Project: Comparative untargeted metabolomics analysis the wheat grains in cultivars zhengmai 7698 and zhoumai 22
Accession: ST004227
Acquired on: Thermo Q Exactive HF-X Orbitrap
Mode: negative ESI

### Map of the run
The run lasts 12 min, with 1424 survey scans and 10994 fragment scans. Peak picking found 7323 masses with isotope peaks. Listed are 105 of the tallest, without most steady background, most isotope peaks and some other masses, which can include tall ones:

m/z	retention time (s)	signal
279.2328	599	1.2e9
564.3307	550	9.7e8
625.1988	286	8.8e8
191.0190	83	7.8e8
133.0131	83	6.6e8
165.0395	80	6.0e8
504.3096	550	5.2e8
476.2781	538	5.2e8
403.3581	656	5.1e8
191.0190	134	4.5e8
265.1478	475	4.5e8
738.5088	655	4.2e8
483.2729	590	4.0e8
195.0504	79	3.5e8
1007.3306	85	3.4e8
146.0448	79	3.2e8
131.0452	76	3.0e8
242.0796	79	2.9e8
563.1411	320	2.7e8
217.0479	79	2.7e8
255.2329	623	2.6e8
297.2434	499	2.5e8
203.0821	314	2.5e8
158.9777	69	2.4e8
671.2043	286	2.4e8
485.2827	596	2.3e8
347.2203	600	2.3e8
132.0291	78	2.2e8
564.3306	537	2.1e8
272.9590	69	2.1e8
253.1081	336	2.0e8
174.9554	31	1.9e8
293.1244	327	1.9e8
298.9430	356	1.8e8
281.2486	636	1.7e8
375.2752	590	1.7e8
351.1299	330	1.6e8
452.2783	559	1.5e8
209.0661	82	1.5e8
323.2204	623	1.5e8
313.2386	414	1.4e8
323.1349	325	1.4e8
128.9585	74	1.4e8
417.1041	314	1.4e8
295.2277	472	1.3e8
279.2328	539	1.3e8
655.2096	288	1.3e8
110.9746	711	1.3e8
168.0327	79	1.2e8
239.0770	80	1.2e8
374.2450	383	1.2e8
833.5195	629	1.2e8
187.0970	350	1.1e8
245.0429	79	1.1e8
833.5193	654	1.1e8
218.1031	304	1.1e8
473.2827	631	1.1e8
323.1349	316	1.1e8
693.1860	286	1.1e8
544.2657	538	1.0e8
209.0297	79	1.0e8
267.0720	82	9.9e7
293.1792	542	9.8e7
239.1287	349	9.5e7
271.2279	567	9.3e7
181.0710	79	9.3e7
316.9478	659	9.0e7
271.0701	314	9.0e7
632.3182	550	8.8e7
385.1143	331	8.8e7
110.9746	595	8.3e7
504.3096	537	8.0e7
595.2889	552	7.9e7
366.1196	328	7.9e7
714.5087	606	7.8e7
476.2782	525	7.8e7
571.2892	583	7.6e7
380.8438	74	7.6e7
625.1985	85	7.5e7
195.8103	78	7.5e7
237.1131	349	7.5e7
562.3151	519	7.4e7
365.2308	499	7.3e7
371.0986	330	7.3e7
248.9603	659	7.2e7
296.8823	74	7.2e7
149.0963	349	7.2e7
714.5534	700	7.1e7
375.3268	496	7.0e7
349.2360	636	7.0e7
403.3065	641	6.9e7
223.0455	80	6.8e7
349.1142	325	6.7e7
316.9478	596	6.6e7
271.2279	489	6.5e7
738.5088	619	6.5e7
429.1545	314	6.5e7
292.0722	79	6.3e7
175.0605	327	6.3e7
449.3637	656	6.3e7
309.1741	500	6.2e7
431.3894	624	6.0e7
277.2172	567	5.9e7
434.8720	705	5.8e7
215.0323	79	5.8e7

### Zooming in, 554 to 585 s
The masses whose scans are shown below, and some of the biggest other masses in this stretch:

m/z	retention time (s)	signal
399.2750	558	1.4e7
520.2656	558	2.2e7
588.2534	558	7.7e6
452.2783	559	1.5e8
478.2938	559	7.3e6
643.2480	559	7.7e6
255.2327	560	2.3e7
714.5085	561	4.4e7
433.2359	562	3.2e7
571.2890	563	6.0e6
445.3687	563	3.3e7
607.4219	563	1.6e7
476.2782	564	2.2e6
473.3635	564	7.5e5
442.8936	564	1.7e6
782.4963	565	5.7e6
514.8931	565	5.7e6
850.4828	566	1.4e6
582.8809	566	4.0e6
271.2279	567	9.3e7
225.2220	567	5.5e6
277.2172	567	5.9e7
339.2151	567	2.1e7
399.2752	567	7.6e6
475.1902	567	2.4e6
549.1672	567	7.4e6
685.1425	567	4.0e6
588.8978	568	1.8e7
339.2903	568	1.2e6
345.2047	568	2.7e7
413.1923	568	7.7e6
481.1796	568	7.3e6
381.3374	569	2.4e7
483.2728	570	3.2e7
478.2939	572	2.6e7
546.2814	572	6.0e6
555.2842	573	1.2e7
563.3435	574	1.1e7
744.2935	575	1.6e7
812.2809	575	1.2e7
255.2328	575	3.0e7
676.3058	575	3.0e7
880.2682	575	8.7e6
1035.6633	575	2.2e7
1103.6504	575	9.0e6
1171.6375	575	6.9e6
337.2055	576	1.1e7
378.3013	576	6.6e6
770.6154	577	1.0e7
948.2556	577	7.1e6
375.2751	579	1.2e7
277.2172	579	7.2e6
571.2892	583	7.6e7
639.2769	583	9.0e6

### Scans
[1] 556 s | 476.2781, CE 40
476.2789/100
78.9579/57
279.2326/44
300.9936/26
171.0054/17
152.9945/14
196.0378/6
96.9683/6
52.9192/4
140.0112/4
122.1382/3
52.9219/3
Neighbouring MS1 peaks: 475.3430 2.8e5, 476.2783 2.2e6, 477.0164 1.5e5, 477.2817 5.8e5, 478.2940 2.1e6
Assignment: [M-H]- of LPE 18:2, C23H44NO7P (rule-based lipid annotation).
Fragment ions: 476.2789: C23H43NO7P- precursor; 171.0054: C3H8O6P-; 152.9945: C3H6O5P-; 140.0112: C2H7NO4P-; 96.9683: H2O4P-; 78.9579: O3P-

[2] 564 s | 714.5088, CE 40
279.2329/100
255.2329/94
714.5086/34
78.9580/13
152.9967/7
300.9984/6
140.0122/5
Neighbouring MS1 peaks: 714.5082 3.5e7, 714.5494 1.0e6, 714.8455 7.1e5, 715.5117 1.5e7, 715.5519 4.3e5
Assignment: Level 3: PE 16:0_18:2 | C39H74NO8P | [M-H]-. Chain lengths come from the fragments; sn-positions and double-bond positions are open.
Fragment ions: 714.5086: C39H73NO8P- precursor; 78.9580: O3P-

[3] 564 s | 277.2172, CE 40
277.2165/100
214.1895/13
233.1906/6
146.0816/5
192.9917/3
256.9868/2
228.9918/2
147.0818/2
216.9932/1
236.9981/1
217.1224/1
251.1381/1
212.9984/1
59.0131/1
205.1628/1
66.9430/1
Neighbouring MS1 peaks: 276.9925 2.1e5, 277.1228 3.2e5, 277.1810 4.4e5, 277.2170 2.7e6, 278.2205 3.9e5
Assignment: The ion is C18H29O2-. A better scan would help confirm this.

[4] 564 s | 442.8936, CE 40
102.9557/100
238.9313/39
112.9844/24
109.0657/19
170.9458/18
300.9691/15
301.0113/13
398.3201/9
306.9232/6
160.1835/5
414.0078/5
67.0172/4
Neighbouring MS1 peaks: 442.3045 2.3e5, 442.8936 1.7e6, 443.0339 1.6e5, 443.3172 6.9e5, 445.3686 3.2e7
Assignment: Likely inorganic or metal-containing ion. A better scan would help confirm this.

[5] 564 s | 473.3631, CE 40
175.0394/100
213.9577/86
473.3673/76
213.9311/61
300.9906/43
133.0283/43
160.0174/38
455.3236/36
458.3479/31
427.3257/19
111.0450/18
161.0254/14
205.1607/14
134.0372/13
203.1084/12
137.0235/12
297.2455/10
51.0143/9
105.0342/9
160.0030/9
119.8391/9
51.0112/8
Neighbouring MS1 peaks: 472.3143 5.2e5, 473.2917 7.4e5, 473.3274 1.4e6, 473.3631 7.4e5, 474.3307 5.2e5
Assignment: Tentatively icosyl (E)-3-(4-hydroxy-3-methoxyphenyl)prop-2-enoate, CCCCCCCCCCCCCCCCCCCCOC(=O)C=Cc1ccc(O)c(OC)c1 or a related isomer (C30H50O4, [M-H]-). The spectrum may be mixed.

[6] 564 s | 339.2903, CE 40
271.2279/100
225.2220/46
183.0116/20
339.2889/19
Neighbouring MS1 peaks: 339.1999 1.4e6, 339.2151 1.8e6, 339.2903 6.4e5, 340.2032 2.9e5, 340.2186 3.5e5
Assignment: C21H39O3-; most likely C21H40O3 as [M-H]-. No structure assigned. The spectrum may be mixed.

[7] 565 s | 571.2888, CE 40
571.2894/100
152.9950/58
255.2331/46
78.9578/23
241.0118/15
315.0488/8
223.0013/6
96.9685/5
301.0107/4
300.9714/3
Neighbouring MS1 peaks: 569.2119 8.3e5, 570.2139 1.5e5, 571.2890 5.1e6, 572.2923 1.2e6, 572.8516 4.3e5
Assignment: C25H49O12P, seen as [M-H]-: LPI 16:0. (lysophosphatidylinositol).
Fragment ions: 571.2894: C25H48O12P- precursor; 152.9950: C3H6O5P-; 96.9685: H2O4P-; 78.9578: O3P-

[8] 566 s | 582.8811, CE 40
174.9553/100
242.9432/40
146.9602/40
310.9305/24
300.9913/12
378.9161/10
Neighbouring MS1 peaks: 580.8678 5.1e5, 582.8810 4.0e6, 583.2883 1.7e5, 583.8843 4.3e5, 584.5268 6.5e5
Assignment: Likely inorganic or metal-containing ion.

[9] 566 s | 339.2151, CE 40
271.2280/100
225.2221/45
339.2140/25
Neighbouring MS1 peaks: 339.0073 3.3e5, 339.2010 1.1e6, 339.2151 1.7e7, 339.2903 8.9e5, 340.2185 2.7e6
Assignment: The ion is C17H32NaO5-. Another ion of the same compound would help confirm this.

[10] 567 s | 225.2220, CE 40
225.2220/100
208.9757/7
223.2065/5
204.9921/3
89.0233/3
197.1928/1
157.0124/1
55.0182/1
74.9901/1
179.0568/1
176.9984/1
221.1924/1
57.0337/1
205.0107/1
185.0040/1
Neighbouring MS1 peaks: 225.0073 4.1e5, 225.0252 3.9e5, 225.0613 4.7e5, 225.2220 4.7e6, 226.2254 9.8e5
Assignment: The ion is C15H29O-. Another ion of the same compound would help confirm this.

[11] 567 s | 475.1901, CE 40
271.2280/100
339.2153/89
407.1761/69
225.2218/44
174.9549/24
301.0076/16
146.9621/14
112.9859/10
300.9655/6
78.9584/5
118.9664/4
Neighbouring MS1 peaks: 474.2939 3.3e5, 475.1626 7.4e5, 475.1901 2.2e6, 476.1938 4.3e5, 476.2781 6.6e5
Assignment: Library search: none. Candidate ion formulas, none certain: C25H32FN2O2S2-, score 0.26.

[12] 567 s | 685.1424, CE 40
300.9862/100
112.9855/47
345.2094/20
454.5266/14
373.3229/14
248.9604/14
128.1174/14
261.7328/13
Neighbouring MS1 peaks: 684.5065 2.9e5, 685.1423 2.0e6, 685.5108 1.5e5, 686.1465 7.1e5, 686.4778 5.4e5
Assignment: Likely inorganic or metal-containing ion. A better scan would help confirm this.

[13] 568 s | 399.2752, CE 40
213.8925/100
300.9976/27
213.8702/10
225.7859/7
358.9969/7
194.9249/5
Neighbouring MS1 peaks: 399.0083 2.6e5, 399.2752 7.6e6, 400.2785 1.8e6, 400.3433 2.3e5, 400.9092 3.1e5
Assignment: Ion formula probably C22H39O6-. Some main peaks are unassigned, so the spectrum may be mixed.

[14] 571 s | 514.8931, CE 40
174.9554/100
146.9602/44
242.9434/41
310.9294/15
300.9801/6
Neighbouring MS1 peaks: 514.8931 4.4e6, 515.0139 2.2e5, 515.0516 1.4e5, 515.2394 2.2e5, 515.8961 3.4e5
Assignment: Likely inorganic or metal-containing ion.

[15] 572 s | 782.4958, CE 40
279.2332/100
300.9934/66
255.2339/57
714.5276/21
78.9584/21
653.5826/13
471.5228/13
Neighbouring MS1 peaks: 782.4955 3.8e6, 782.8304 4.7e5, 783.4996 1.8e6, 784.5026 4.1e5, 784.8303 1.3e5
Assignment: Comes out with scan 2, and the two masses fit one molecule, C39H74NO8P, as [M-H]- there and [M-H+HCOONa]- here. From this scan alone: Ion formula probably C42H73NO10P-.

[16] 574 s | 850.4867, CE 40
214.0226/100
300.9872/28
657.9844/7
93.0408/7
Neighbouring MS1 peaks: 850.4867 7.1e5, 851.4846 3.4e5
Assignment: Tentatively the lipid PS 36:4 (C42H74NO10P, [M-H+HCOONa]-). Another ion of the same compound would help confirm this.
Fragment ions: 214.0226: C6H10NNaO4P-

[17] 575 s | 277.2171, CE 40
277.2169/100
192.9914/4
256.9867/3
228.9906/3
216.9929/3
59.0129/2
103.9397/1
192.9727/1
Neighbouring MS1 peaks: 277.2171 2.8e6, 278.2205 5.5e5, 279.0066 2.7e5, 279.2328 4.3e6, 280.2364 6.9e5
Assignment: Ion formula probably C18H29O2-. A better scan would help confirm this.

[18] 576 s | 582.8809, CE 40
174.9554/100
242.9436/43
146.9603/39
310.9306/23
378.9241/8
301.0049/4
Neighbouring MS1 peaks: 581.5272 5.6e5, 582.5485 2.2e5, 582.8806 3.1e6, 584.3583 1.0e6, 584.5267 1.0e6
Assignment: Likely inorganic or metal-containing ion.

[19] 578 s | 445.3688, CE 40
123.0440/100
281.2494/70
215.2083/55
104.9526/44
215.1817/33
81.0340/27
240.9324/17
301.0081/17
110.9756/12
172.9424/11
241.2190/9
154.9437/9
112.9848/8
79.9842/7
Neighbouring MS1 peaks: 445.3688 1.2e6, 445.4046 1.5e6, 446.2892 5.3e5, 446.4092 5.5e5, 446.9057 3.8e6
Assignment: Ion formula probably C29H49O3-. The spectrum may be mixed.

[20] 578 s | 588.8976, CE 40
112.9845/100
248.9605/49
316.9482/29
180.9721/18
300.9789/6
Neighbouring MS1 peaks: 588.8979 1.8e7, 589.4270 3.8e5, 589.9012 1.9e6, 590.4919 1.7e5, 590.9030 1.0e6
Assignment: Likely inorganic or metal-containing ion.

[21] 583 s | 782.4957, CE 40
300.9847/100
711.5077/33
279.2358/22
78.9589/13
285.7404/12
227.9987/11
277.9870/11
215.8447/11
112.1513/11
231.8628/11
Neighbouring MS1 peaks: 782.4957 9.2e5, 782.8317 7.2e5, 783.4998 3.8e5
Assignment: This mass peaks at the same time as that of scan 2, and together they fit one molecule, C39H74NO8P, as [M-H]- there and [M-H+HCOONa]- here. Without that clue: Ion formula probably C42H73NO10P-. A better scan would help confirm this.

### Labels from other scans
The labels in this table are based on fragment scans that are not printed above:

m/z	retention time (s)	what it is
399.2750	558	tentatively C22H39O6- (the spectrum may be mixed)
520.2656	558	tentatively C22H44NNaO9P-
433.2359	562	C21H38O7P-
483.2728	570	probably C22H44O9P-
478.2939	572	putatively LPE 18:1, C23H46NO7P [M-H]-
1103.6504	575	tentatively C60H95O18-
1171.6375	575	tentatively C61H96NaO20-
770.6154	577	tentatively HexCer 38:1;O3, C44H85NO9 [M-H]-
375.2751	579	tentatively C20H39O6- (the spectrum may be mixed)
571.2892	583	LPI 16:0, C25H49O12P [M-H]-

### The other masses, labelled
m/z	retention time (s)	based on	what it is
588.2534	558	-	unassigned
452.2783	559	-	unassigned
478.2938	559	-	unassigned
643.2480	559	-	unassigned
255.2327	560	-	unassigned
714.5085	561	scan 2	PE 16:0_18:2, C39H74NO8P [M-H]-
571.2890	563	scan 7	putatively LPI 16:0, C25H49O12P [M-H]-
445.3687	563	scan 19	tentatively C29H49O3- (the spectrum may be mixed)
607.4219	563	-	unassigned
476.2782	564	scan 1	LPE 18:2, C23H44NO7P [M-H]-
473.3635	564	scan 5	tentatively icosyl (E)-3-(4-hydroxy-3-methoxyphenyl)prop-2-enoate or an isomer, C30H50O4 [M-H]- (the spectrum may be mixed)
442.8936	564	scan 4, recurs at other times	probably an inorganic or metal-containing ion (perhaps background, or a peak's tail)
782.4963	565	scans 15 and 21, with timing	tentatively C42H73NO10P-, though it may just be [M-H+HCOONa]- of the molecule that gives 714.5085 (PE 16:0_18:2)
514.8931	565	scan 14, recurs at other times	probably an inorganic or metal-containing ion (perhaps background, or a peak's tail)
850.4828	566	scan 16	tentatively PS 36:4, C42H74NO10P [M-H+HCOONa]-
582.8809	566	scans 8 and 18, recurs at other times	probably an inorganic or metal-containing ion (perhaps background, or a peak's tail)
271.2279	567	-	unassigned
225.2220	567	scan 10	probably C15H29O-
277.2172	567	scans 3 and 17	probably C18H29O2-
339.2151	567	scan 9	probably C17H32NaO5-
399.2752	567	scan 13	tentatively C22H39O6- (the spectrum may be mixed)
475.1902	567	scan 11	unassigned
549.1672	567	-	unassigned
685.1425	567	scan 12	probably an inorganic or metal-containing ion
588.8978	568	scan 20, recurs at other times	probably an inorganic or metal-containing ion (perhaps background, or a peak's tail)
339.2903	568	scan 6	probably C21H40O3 [M-H]- (the spectrum may be mixed)
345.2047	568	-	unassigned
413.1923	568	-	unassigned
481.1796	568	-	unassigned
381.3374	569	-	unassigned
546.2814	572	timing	probably [M-H+HCOONa]- of the molecule that gives 478.2939 (putatively LPE 18:1)
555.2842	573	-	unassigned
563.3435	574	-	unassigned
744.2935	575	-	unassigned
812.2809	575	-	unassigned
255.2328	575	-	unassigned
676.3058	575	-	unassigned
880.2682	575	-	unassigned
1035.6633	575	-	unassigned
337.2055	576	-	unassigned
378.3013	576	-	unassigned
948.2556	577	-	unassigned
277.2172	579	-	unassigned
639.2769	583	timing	probably [M-H+HCOONa]- of the molecule that gives 571.2892 (LPI 16:0)

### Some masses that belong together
- At 572 s, 2 masses probably come from one molecule, putatively LPE 18:1 (C23H46NO7P): 478.2939 [M-H]- and 546.2814 [M-H+HCOONa]-.
- At 583 s, 2 masses probably come from one molecule, LPI 16:0 (C25H49O12P): 571.2892 [M-H]- and 639.2769 [M-H+HCOONa]-.